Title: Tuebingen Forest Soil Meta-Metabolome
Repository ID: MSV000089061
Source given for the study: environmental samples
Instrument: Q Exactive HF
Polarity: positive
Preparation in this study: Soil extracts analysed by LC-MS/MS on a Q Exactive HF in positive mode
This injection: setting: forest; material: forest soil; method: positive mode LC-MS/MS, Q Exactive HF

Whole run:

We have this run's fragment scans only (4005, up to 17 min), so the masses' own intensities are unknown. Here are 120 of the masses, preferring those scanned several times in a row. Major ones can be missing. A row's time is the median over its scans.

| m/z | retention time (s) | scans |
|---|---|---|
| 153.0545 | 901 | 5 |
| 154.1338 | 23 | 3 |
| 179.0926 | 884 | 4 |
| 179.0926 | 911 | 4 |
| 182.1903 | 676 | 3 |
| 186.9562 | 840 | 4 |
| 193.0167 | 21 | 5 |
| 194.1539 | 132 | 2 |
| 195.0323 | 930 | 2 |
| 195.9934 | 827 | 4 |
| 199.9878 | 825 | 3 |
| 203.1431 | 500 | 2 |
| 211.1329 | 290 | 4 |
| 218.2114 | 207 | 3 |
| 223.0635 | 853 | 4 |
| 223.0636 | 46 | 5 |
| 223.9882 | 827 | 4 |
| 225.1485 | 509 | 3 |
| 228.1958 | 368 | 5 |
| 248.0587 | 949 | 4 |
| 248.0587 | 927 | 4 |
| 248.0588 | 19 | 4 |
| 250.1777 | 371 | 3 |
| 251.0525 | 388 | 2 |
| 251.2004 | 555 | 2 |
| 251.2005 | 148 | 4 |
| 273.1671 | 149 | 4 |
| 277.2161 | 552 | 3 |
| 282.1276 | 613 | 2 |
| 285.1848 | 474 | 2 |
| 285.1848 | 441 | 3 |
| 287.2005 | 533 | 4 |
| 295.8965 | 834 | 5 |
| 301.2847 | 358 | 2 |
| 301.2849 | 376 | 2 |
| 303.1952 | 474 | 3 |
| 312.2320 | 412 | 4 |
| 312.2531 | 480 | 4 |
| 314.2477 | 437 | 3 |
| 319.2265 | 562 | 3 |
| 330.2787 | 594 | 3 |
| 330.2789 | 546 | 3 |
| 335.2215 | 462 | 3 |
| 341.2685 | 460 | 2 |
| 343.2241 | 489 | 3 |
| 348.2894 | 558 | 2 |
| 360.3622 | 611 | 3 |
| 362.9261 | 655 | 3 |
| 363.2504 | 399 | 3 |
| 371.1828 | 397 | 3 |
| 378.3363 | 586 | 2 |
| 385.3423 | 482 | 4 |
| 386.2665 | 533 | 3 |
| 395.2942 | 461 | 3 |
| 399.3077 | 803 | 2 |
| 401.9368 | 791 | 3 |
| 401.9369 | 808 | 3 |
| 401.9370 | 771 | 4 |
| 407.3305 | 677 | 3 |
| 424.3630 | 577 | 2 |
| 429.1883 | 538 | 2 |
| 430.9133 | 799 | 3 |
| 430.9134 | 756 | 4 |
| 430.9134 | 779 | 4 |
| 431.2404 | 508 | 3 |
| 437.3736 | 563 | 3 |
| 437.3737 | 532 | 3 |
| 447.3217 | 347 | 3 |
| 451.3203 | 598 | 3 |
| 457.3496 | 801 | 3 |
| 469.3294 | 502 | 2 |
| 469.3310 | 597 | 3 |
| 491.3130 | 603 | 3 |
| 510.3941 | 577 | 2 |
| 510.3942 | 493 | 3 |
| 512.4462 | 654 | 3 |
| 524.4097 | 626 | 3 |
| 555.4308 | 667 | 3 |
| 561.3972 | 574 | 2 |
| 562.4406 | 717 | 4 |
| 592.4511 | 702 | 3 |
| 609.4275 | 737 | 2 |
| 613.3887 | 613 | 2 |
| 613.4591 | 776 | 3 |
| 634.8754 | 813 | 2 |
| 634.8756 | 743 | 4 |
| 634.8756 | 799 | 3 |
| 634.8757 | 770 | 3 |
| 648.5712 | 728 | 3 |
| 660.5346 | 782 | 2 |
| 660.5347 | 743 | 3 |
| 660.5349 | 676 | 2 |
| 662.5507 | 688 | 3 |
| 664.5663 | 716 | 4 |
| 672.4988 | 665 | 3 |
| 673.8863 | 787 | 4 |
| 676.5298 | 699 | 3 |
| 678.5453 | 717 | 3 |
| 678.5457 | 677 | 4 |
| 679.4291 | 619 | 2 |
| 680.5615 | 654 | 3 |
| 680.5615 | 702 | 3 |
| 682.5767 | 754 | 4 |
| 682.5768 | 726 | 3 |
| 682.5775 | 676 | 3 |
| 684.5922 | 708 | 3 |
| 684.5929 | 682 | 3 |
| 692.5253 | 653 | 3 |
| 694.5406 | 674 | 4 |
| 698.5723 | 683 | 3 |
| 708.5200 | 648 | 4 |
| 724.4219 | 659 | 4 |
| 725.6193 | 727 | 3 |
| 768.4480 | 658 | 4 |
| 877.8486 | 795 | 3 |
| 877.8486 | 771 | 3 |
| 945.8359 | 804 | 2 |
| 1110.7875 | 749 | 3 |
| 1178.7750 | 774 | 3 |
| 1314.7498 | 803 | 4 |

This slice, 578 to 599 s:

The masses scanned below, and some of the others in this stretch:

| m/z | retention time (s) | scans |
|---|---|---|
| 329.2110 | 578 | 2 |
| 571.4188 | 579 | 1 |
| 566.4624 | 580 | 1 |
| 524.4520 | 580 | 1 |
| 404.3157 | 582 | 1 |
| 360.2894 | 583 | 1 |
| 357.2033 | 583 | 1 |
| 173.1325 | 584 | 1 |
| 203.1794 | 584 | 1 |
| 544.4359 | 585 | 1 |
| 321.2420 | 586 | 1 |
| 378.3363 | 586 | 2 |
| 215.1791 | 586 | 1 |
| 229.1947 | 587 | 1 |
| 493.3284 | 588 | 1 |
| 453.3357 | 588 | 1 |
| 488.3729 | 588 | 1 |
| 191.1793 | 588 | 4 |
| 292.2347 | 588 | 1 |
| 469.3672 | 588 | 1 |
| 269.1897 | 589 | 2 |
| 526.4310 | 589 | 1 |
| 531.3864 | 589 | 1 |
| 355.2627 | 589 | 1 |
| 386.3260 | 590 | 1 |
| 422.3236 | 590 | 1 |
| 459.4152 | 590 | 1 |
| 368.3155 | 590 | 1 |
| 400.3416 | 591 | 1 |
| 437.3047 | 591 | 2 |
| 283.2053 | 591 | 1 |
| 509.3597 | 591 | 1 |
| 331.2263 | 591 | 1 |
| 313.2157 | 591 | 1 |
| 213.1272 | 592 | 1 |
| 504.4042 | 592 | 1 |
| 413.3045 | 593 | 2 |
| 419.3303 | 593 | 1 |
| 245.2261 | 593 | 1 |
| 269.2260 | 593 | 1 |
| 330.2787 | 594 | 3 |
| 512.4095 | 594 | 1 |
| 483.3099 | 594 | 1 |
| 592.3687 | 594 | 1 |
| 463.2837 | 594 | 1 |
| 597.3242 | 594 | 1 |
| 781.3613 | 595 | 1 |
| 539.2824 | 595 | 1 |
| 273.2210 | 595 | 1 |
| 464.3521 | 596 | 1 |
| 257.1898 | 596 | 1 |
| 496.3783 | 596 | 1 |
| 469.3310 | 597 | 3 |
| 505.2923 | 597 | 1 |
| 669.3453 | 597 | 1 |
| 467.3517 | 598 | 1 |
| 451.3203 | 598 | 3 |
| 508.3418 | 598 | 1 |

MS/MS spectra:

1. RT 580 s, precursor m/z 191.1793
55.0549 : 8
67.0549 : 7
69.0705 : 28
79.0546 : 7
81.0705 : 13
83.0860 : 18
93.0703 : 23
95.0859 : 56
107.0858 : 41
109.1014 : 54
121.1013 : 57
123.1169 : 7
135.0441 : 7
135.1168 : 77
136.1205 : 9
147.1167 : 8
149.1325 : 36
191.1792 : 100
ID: Composition C14H23+; not identified further. Confidence 1.00.
Peak formulas, by exact mass: 55.0549: C4H7+; 67.0549: C5H7+; 69.0705: C5H9+; 79.0546: C6H7+; 81.0705: C6H9+; 83.0860: C6H11+; 93.0703: C7H9+ (loss of C7H14); 95.0859: C7H11+ (loss of C7H12); 107.0858: C8H11+ (loss of C6H12); 109.1014: C8H13+ (loss of C6H10); 123.1169: C9H15+ (loss of C5H8); 147.1167: C11H15+ (loss of C3H8); 149.1325: C11H17+ (loss of C3H6); 191.1792: precursor

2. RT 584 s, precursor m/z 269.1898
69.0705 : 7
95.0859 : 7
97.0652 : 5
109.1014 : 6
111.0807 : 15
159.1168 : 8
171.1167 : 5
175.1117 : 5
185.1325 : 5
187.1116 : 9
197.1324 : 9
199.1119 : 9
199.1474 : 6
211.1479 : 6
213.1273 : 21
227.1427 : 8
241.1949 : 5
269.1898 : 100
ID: Composition C19H25O+; not identified further. Confidence 1.00.
Peak formulas, by exact mass: 69.0705: C5H9+; 95.0859: C7H11+; 97.0652: C6H9O+; 109.1014: C8H13+; 111.0807: C7H11O+; 159.1168: C12H15+; 171.1167: C13H15+ (loss of C6H10O); 175.1117: C12H15O+ (loss of C7H10); 185.1325: C14H17+ (loss of C5H8O); 187.1116: C13H15O+ (loss of C6H10); 197.1324: C15H17+ (loss of C4H8O); 199.1119: C14H15O+ (loss of C5H10); 199.1474: C15H19+ (loss of C4H6O); 211.1479: C16H19+ (loss of C3H6O); 213.1273: C15H17O+ (loss of C4H8); 227.1427: C16H19O+ (loss of C3H6); 241.1949: C18H25+ (loss of CO); 269.1898: precursor

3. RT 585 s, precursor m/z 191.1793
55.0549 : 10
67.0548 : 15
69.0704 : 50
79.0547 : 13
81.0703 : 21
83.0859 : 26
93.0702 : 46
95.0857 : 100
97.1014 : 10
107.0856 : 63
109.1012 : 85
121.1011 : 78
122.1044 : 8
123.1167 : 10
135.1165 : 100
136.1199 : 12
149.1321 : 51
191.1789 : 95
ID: Composition C14H23+; not identified further. Confidence 1.00.
Peak formulas, by exact mass: 55.0549: C4H7+; 67.0548: C5H7+; 69.0704: C5H9+; 79.0547: C6H7+; 81.0703: C6H9+; 83.0859: C6H11+; 93.0702: C7H9+ (loss of C7H14); 95.0857: C7H11+ (loss of C7H12); 97.1014: C7H13+ (loss of C7H10); 107.0856: C8H11+ (loss of C6H12); 109.1012: C8H13+ (loss of C6H10); 123.1167: C9H15+ (loss of C5H8); 149.1321: C11H17+ (loss of C3H6); 191.1789: precursor

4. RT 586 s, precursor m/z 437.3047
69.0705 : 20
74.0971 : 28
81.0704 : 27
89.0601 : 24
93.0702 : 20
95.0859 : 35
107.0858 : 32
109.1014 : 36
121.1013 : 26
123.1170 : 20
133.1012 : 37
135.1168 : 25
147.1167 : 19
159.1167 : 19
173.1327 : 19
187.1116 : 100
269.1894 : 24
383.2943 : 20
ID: Composition C29H41O3+; not identified further. Confidence 1.00.
Peak formulas, by exact mass: 69.0705: C5H9+; 81.0704: C6H9+; 93.0702: C7H9+; 95.0859: C7H11+; 107.0858: C8H11+; 109.1014: C8H13+; 123.1170: C9H15+; 147.1167: C11H15+; 159.1167: C12H15+; 173.1327: C13H17+; 187.1116: C13H15O+; 269.1894: C19H25O+; 383.2943: C26H39O2+ (loss of C3H2O)

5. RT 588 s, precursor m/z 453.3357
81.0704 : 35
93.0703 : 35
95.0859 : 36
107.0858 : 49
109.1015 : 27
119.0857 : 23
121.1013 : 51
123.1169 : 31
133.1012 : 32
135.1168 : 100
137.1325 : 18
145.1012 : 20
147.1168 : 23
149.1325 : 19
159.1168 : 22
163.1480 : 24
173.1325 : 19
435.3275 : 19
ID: Composition C30H45O3+; not identified further. Confidence 1.00.
Peak formulas, by exact mass: 81.0704: C6H9+; 93.0703: C7H9+; 95.0859: C7H11+; 107.0858: C8H11+; 109.1015: C8H13+; 119.0857: C9H11+; 123.1169: C9H15+; 137.1325: C10H17+; 145.1012: C11H13+; 147.1168: C11H15+; 149.1325: C11H17+; 159.1168: C12H15+; 163.1480: C12H19+; 173.1325: C13H17+; 435.3275: C30H43O2+ (loss of H2O)

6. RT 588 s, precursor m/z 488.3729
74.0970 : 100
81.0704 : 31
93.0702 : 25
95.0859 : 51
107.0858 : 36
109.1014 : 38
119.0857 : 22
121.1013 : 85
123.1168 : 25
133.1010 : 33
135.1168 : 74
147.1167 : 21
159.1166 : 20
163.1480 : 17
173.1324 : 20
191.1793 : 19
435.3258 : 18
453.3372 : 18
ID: Composition C30H50NO4+; not identified further. Confidence 1.00.
Peak formulas, by exact mass: 81.0704: C6H9+; 93.0702: C7H9+; 95.0859: C7H11+; 107.0858: C8H11+; 109.1014: C8H13+; 119.0857: C9H11+; 123.1168: C9H15+; 147.1167: C11H15+; 159.1166: C12H15+; 163.1480: C12H19+; 173.1324: C13H17+; 191.1793: C14H23+; 435.3258: C30H43O2+ (loss of 2 H2O + NH3); 453.3372: C30H45O3+ (loss of H2O + NH3)

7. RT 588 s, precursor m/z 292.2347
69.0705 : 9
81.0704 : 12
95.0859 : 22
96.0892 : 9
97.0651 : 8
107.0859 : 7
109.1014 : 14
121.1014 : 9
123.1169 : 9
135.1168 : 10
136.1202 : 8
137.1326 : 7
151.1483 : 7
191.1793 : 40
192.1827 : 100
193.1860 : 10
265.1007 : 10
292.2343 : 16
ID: Composition C19H31O2+; not identified further. What was isolated is the M+1 isotope of that ion.

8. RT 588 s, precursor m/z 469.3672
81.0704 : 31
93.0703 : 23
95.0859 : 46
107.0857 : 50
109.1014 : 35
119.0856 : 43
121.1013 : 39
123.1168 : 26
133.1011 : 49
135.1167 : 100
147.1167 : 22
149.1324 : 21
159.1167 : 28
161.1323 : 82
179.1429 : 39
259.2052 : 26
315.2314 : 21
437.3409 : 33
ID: Composition C31H49O3+; not identified further. Confidence 1.00.
Peak formulas, by exact mass: 81.0704: C6H9+; 93.0703: C7H9+; 95.0859: C7H11+; 107.0857: C8H11+; 109.1014: C8H13+; 119.0856: C9H11+; 123.1168: C9H15+; 147.1167: C11H15+; 149.1324: C11H17+; 159.1167: C12H15+; 161.1323: C12H17+; 179.1429: C12H19O+; 259.2052: C18H27O+; 315.2314: C21H31O2+; 437.3409: C30H45O2+ (loss of CH4O)

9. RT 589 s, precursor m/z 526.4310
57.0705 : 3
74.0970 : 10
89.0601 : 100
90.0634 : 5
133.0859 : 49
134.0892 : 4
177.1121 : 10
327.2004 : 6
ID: Likely formula C27H56O8 ([M+NH4]+, ion C27H60NO8+). Confidence 0.97.
Candidates for C27H56O8 [M+NH4]+, with the chance of each: CCCCCCCCCCCCCOCCOCCOCCOCCOCCOCCOCCO: 0.19; CCCCCCCCCCCC(C)OCCOCCOCCOCCOCCOCCOCCO (in silico): 0.10; other: 0.71

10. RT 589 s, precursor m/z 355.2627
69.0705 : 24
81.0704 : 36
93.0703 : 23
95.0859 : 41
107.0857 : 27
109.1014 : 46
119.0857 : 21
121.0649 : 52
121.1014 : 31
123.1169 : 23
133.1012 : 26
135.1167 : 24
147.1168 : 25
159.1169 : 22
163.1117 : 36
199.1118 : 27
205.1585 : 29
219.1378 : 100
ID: Composition C24H35O2+; not identified further. Confidence 0.98.
Peak formulas, by exact mass: 69.0705: C5H9+; 81.0704: C6H9+; 93.0703: C7H9+; 95.0859: C7H11+; 107.0857: C8H11+; 109.1014: C8H13+; 119.0857: C9H11+; 121.0649: C8H9O+; 123.1169: C9H15+; 147.1168: C11H15+; 159.1169: C12H15+; 163.1117: C11H15O+; 199.1118: C14H15O+; 205.1585: C14H21O+; 219.1378: C14H19O2+

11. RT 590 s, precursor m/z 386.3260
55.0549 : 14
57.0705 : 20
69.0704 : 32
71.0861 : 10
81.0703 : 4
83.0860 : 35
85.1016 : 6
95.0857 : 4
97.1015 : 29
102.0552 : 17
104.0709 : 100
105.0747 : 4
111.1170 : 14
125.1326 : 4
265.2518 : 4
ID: Composition C22H44NO4+; not identified further. Confidence 1.00.
Peak formulas, by exact mass: 55.0549: C4H7+; 57.0705: C4H9+; 69.0704: C5H9+; 71.0861: C5H11+; 83.0860: C6H11+; 85.1016: C6H13+; 97.1015: C7H13+; 102.0552: C4H8NO2+; 104.0709: C4H10NO2+; 111.1170: C8H15+

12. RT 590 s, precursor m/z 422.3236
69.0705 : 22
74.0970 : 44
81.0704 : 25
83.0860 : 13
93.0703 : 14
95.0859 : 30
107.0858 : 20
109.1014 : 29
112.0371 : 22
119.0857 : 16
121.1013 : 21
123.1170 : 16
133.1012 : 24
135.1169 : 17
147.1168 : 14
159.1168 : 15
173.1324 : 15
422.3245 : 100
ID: Likely formula C23H45NO4 ([M+Na]+, ion C23H45NNaO4+). This ion alone may not settle the call. Confidence 0.92.
Peak formulas, by exact mass: 69.0705: C5H9+; 74.0970: C4H12N+; 81.0704: C6H9+; 83.0860: C6H11+; 93.0703: C7H9+; 95.0859: C7H11+; 107.0858: C8H11+; 109.1014: C8H13+; 112.0371: C3H7NNaO2+; 119.0857: C9H11+; 123.1170: C9H15+; 147.1168: C11H15+; 159.1168: C12H15+; 173.1324: C13H17+; 422.3245: precursor

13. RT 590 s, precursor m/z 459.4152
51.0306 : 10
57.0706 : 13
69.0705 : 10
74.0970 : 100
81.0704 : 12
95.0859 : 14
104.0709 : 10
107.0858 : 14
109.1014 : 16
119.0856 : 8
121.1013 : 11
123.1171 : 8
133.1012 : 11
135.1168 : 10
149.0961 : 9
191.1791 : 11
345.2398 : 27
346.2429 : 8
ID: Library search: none. Candidate ion formulas, none certain: C26H55N2O4+, score 0.17. By mass alone: 149.0961 C10H13O+, 123.1171 C9H15+, 119.0856 C9H11+, 109.1014 C8H13+, 107.0858 C8H11+, 104.0709 C4H10NO2+, 95.0859 C7H11+, 81.0704 C6H9+, 74.0970 C4H12N+.

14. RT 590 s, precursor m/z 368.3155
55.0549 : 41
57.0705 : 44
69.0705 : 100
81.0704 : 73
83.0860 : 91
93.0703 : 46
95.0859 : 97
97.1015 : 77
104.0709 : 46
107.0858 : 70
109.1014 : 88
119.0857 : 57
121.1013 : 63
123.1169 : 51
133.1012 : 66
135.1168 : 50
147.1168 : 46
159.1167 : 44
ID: Composition C22H42NO3+; not identified further. Confidence 0.93.
Peak formulas, by exact mass: 55.0549: C4H7+; 57.0705: C4H9+; 69.0705: C5H9+; 81.0704: C6H9+; 83.0860: C6H11+; 93.0703: C7H9+; 95.0859: C7H11+; 97.1015: C7H13+; 107.0858: C8H11+; 109.1014: C8H13+; 119.0857: C9H11+; 123.1169: C9H15+; 147.1168: C11H15+; 159.1167: C12H15+

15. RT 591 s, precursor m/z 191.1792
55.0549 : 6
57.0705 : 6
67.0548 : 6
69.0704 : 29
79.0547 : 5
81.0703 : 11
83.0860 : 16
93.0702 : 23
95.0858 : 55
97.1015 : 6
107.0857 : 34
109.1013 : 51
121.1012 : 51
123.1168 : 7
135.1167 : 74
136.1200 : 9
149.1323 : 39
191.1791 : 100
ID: Composition C14H23+; not identified further. Confidence 1.00.
Peak formulas, by exact mass: 55.0549: C4H7+; 57.0705: C4H9+; 67.0548: C5H7+; 69.0704: C5H9+; 79.0547: C6H7+; 81.0703: C6H9+; 83.0860: C6H11+; 93.0702: C7H9+ (loss of C7H14); 95.0858: C7H11+ (loss of C7H12); 97.1015: C7H13+ (loss of C7H10); 107.0857: C8H11+ (loss of C6H12); 109.1013: C8H13+ (loss of C6H10); 123.1168: C9H15+ (loss of C5H8); 149.1323: C11H17+ (loss of C3H6); 191.1791: precursor

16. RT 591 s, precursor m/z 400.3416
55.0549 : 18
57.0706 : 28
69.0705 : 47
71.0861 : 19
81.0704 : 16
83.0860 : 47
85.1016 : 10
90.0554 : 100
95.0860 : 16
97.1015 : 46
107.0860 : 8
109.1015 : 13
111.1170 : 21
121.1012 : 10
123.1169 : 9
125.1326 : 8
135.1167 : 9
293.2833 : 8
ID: Appears at about the same time as scan 12, and together they fit one molecule, C23H45NO4, as [M+Na]+ there and [M+H]+ here. So this ion is probably C23H46NO4+.
Peak formulas, by exact mass: 55.0549: C4H7+; 57.0706: C4H9+; 69.0705: C5H9+; 71.0861: C5H11+; 81.0704: C6H9+; 83.0860: C6H11+; 85.1016: C6H13+; 90.0554: C3H8NO2+; 95.0860: C7H11+; 97.1015: C7H13+; 107.0860: C8H11+; 109.1015: C8H13+; 111.1170: C8H15+; 123.1169: C9H15+; 125.1326: C9H17+; 293.2833: C20H37O+

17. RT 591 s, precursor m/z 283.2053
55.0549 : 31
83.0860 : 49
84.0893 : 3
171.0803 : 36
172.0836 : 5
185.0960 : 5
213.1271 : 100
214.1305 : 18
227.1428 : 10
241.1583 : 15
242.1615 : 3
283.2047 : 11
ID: Composition C20H27O+; not identified further. Confidence 1.00.
Candidates for C20H26O [M+H]+, with the chance of each: CC(C)=CCCc1c(C)ccc2cc(C(C)C)c(O)cc12: 0.09; 5,5,9-trimethyl-3-propan-2-yl-7,8-dihydro-6H-anthracen-2-ol, Cc1c2c(cc3cc(C(C)C)c(O)cc13)C(C)(C)CCC2: 0.07; other: 0.84
Peak formulas, by exact mass: 55.0549: C4H7+; 83.0860: C6H11+; 171.0803: C12H11O+; 185.0960: C13H13O+ (loss of C7H14); 213.1271: C15H17O+ (loss of C5H10); 227.1428: C16H19O+ (loss of C4H8); 241.1583: C17H21O+ (loss of C3H6); 283.2047: precursor

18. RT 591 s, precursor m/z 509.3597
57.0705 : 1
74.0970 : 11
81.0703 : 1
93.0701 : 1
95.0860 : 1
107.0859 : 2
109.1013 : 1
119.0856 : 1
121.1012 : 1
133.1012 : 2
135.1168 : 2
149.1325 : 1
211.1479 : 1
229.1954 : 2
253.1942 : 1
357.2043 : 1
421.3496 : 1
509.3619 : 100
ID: Composition C31H50NaO4+; not identified further. This ion alone may not settle the call.

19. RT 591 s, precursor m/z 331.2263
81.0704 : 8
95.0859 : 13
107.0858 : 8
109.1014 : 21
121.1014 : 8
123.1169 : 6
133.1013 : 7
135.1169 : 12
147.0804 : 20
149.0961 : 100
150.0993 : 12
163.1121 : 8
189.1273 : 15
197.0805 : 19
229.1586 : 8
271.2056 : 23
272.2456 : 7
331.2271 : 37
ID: Likely formula C21H30O3 ([M+H]+, ion C21H31O3+). Confidence 0.96.
Candidates for C21H30O3 [M+H]+, with the chance of each: COC(=O)C1(C)CCCC2(C)Oc3ccc(C(C)C)cc3CCC21: 0.23; Totarol-19-Carboxylic Acid, Methyl Ester, COC(=O)C1(C)CCCC2(C)c3ccc(O)c(C(C)C)c3CCC12: 0.07; COC(=O)C1(C)CCCC2(C)c3cc(O)c(C(C)C)cc3CCC12: 0.06; CCCc1cc2c(cc1O)C1(C)CCCC(C)(C(=O)OC)C1CC2: 0.06; other: 0.58
Peak formulas, by exact mass: 81.0704: C6H9+; 95.0859: C7H11+; 107.0858: C8H11+; 109.1014: C8H13+; 123.1169: C9H15+; 147.0804: C10H11O+; 149.0961: C10H13O+; 163.1121: C11H15O+; 189.1273: C13H17O+; 229.1586: C16H21O+; 271.2056: C19H27O+ (loss of C2H4O2); 331.2271: precursor

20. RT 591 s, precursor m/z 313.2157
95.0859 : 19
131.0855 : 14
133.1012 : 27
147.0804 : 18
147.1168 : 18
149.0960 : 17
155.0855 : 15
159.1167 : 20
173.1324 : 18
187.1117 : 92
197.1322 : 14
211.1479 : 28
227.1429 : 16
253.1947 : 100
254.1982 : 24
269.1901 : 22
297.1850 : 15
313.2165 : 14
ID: Composition C21H29O2+; not identified further. Confidence 1.00.
Candidates, with the chance of each: COC(=O)C1(C)CCCC2(C)c3ccc(C(C)C)cc3C(O)CC12 as [M+H-H2O]+: 0.14; COC1CC2C(C)(C(=O)O)CCCC2(C)c2ccc(C(C)C)cc21 as [M+H-H2O]+: 0.04; COC(=O)C12CCCC(C)(C)C1C=Cc1cc(C(C)C)ccc12 as [M+H]+: 0.04; other: 0.78
Peak formulas, by exact mass: 95.0859: C7H11+; 131.0855: C10H11+; 147.0804: C10H11O+; 147.1168: C11H15+; 149.0960: C10H13O+; 155.0855: C12H11+; 159.1167: C12H15+; 173.1324: C13H17+; 187.1117: C13H15O+; 197.1322: C15H17+; 211.1479: C16H19+; 227.1429: C16H19O+ (loss of C5H10O); 253.1947: C19H25+ (loss of C2H4O2); 269.1901: C19H25O+ (loss of C2H4O); 297.1850: C20H25O2+ (loss of CH4); 313.2165: precursor

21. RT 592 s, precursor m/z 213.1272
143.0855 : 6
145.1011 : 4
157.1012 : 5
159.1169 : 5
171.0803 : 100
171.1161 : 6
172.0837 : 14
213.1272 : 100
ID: Composition C15H17O+; not identified further. Confidence 1.00.
Peak formulas, by exact mass: 143.0855: C11H11+ (loss of C4H6O); 157.1012: C12H13+ (loss of C3H4O); 159.1169: C12H15+ (loss of C3H2O); 171.0803: C12H11O+ (loss of C3H6); 171.1161: C13H15+ (loss of C2H2O); 213.1272: precursor

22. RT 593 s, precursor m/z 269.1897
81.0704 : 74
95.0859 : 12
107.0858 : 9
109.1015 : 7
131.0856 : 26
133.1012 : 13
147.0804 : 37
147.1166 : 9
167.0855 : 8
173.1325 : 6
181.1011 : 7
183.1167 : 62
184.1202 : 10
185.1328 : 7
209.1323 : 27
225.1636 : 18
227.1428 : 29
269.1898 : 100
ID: Composition C19H25O+; not identified further. Confidence 1.00.
Peak formulas, by exact mass: 81.0704: C6H9+; 95.0859: C7H11+; 107.0858: C8H11+; 109.1015: C8H13+; 131.0856: C10H11+; 147.0804: C10H11O+; 147.1166: C11H15+; 167.0855: C13H11+; 173.1325: C13H17+ (loss of C6H8O); 181.1011: C14H13+ (loss of C5H12O); 183.1167: C14H15+ (loss of C5H10O); 185.1328: C14H17+ (loss of C5H8O); 209.1323: C16H17+ (loss of C3H8O); 225.1636: C17H21+ (loss of C2H4O); 227.1428: C16H19O+ (loss of C3H6); 269.1898: precursor

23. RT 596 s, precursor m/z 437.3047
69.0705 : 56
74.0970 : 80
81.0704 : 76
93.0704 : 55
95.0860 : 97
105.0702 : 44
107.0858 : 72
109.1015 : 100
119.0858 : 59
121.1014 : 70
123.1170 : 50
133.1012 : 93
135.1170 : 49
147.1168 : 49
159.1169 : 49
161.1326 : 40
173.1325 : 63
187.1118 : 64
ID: Composition C29H41O3+; not identified further. Confidence 1.00.
Peak formulas, by exact mass: 69.0705: C5H9+; 81.0704: C6H9+; 93.0704: C7H9+; 95.0860: C7H11+; 105.0702: C8H9+; 107.0858: C8H11+; 109.1015: C8H13+; 119.0858: C9H11+; 123.1170: C9H15+; 147.1168: C11H15+; 159.1169: C12H15+; 161.1326: C12H17+; 173.1325: C13H17+; 187.1118: C13H15O+

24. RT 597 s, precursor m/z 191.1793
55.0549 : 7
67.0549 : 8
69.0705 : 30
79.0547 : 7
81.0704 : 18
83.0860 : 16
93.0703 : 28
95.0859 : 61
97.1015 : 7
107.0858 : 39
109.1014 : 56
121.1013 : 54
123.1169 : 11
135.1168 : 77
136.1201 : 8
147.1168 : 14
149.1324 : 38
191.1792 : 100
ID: Composition C14H23+; not identified further. Confidence 1.00.
Peak formulas, by exact mass: 55.0549: C4H7+; 67.0549: C5H7+; 69.0705: C5H9+; 79.0547: C6H7+; 81.0704: C6H9+; 83.0860: C6H11+; 93.0703: C7H9+ (loss of C7H14); 95.0859: C7H11+ (loss of C7H12); 97.1015: C7H13+ (loss of C7H10); 107.0858: C8H11+ (loss of C6H12); 109.1014: C8H13+ (loss of C6H10); 123.1169: C9H15+ (loss of C5H8); 147.1168: C11H15+ (loss of C3H8); 149.1324: C11H17+ (loss of C3H6); 191.1792: precursor

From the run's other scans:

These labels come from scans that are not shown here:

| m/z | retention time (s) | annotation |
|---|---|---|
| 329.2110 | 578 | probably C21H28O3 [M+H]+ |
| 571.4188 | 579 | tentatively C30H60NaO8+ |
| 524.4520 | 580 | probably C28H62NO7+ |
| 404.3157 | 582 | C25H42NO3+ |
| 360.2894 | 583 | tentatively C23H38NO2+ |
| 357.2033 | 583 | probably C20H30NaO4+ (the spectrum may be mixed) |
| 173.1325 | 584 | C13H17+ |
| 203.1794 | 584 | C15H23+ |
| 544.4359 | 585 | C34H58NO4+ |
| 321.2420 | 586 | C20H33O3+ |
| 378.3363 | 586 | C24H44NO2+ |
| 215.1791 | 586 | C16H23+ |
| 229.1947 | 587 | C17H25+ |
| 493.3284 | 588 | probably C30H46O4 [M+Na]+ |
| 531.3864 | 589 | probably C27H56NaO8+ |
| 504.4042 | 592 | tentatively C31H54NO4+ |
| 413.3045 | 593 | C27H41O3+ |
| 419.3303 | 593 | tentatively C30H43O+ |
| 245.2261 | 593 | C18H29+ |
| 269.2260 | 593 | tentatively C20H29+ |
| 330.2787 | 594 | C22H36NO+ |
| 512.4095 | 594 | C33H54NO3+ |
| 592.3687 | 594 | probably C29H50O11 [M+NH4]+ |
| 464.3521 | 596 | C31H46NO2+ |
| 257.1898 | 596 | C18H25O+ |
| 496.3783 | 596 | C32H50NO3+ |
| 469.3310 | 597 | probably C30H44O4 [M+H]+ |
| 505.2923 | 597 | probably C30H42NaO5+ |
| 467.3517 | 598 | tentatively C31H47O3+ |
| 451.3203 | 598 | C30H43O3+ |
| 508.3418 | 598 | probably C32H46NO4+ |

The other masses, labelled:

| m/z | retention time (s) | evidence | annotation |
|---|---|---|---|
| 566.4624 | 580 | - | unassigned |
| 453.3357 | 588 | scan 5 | C30H45O3+ |
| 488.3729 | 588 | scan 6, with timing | probably [M+NH4]+ of the molecule that gives 493.3284 (C30H46O4) |
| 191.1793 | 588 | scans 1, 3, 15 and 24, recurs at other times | C14H23+ (perhaps background, or a peak's tail) |
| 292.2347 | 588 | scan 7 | perhaps an isotope peak of C19H31O2+ |
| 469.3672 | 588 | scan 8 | C31H49O3+ |
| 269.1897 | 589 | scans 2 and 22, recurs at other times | C19H25O+ (perhaps background, or a peak's tail) |
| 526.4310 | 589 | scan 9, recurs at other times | probably C27H56O8 [M+NH4]+ (perhaps background, or a peak's tail) |
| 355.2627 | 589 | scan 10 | C24H35O2+ |
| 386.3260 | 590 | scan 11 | C22H44NO4+ |
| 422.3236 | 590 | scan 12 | probably C23H45NO4 [M+Na]+ |
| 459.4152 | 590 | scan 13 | unassigned |
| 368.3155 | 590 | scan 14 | C22H42NO3+ |
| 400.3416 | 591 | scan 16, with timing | probably [M+H]+ of the molecule that gives 422.3236 (C23H45NO4) |
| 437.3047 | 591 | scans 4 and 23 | C29H41O3+ |
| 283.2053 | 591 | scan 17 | C20H27O+ |
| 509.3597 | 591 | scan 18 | probably C31H50NaO4+ |
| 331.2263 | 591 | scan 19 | probably C21H30O3 [M+H]+ |
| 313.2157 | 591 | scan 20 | C21H29O2+ |
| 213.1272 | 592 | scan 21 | C15H17O+ |
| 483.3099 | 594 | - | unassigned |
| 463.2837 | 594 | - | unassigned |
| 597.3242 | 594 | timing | probably [M+Na]+ of the molecule that gives 592.3687 (C29H50O11) |
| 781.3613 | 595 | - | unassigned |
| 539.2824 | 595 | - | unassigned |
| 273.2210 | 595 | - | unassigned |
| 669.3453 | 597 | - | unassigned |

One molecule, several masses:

- At 588 s, 2 masses probably come from one molecule, C30H46O4: 493.3284 [M+Na]+ and 488.3729 [M+NH4]+.
- At 590 s, 2 masses probably come from one molecule, C23H45NO4: 422.3236 [M+Na]+ and 400.3416 [M+H]+.
- At 594 s, 2 masses probably come from one molecule, C29H50O11: 592.3687 [M+NH4]+ and 597.3242 [M+Na]+.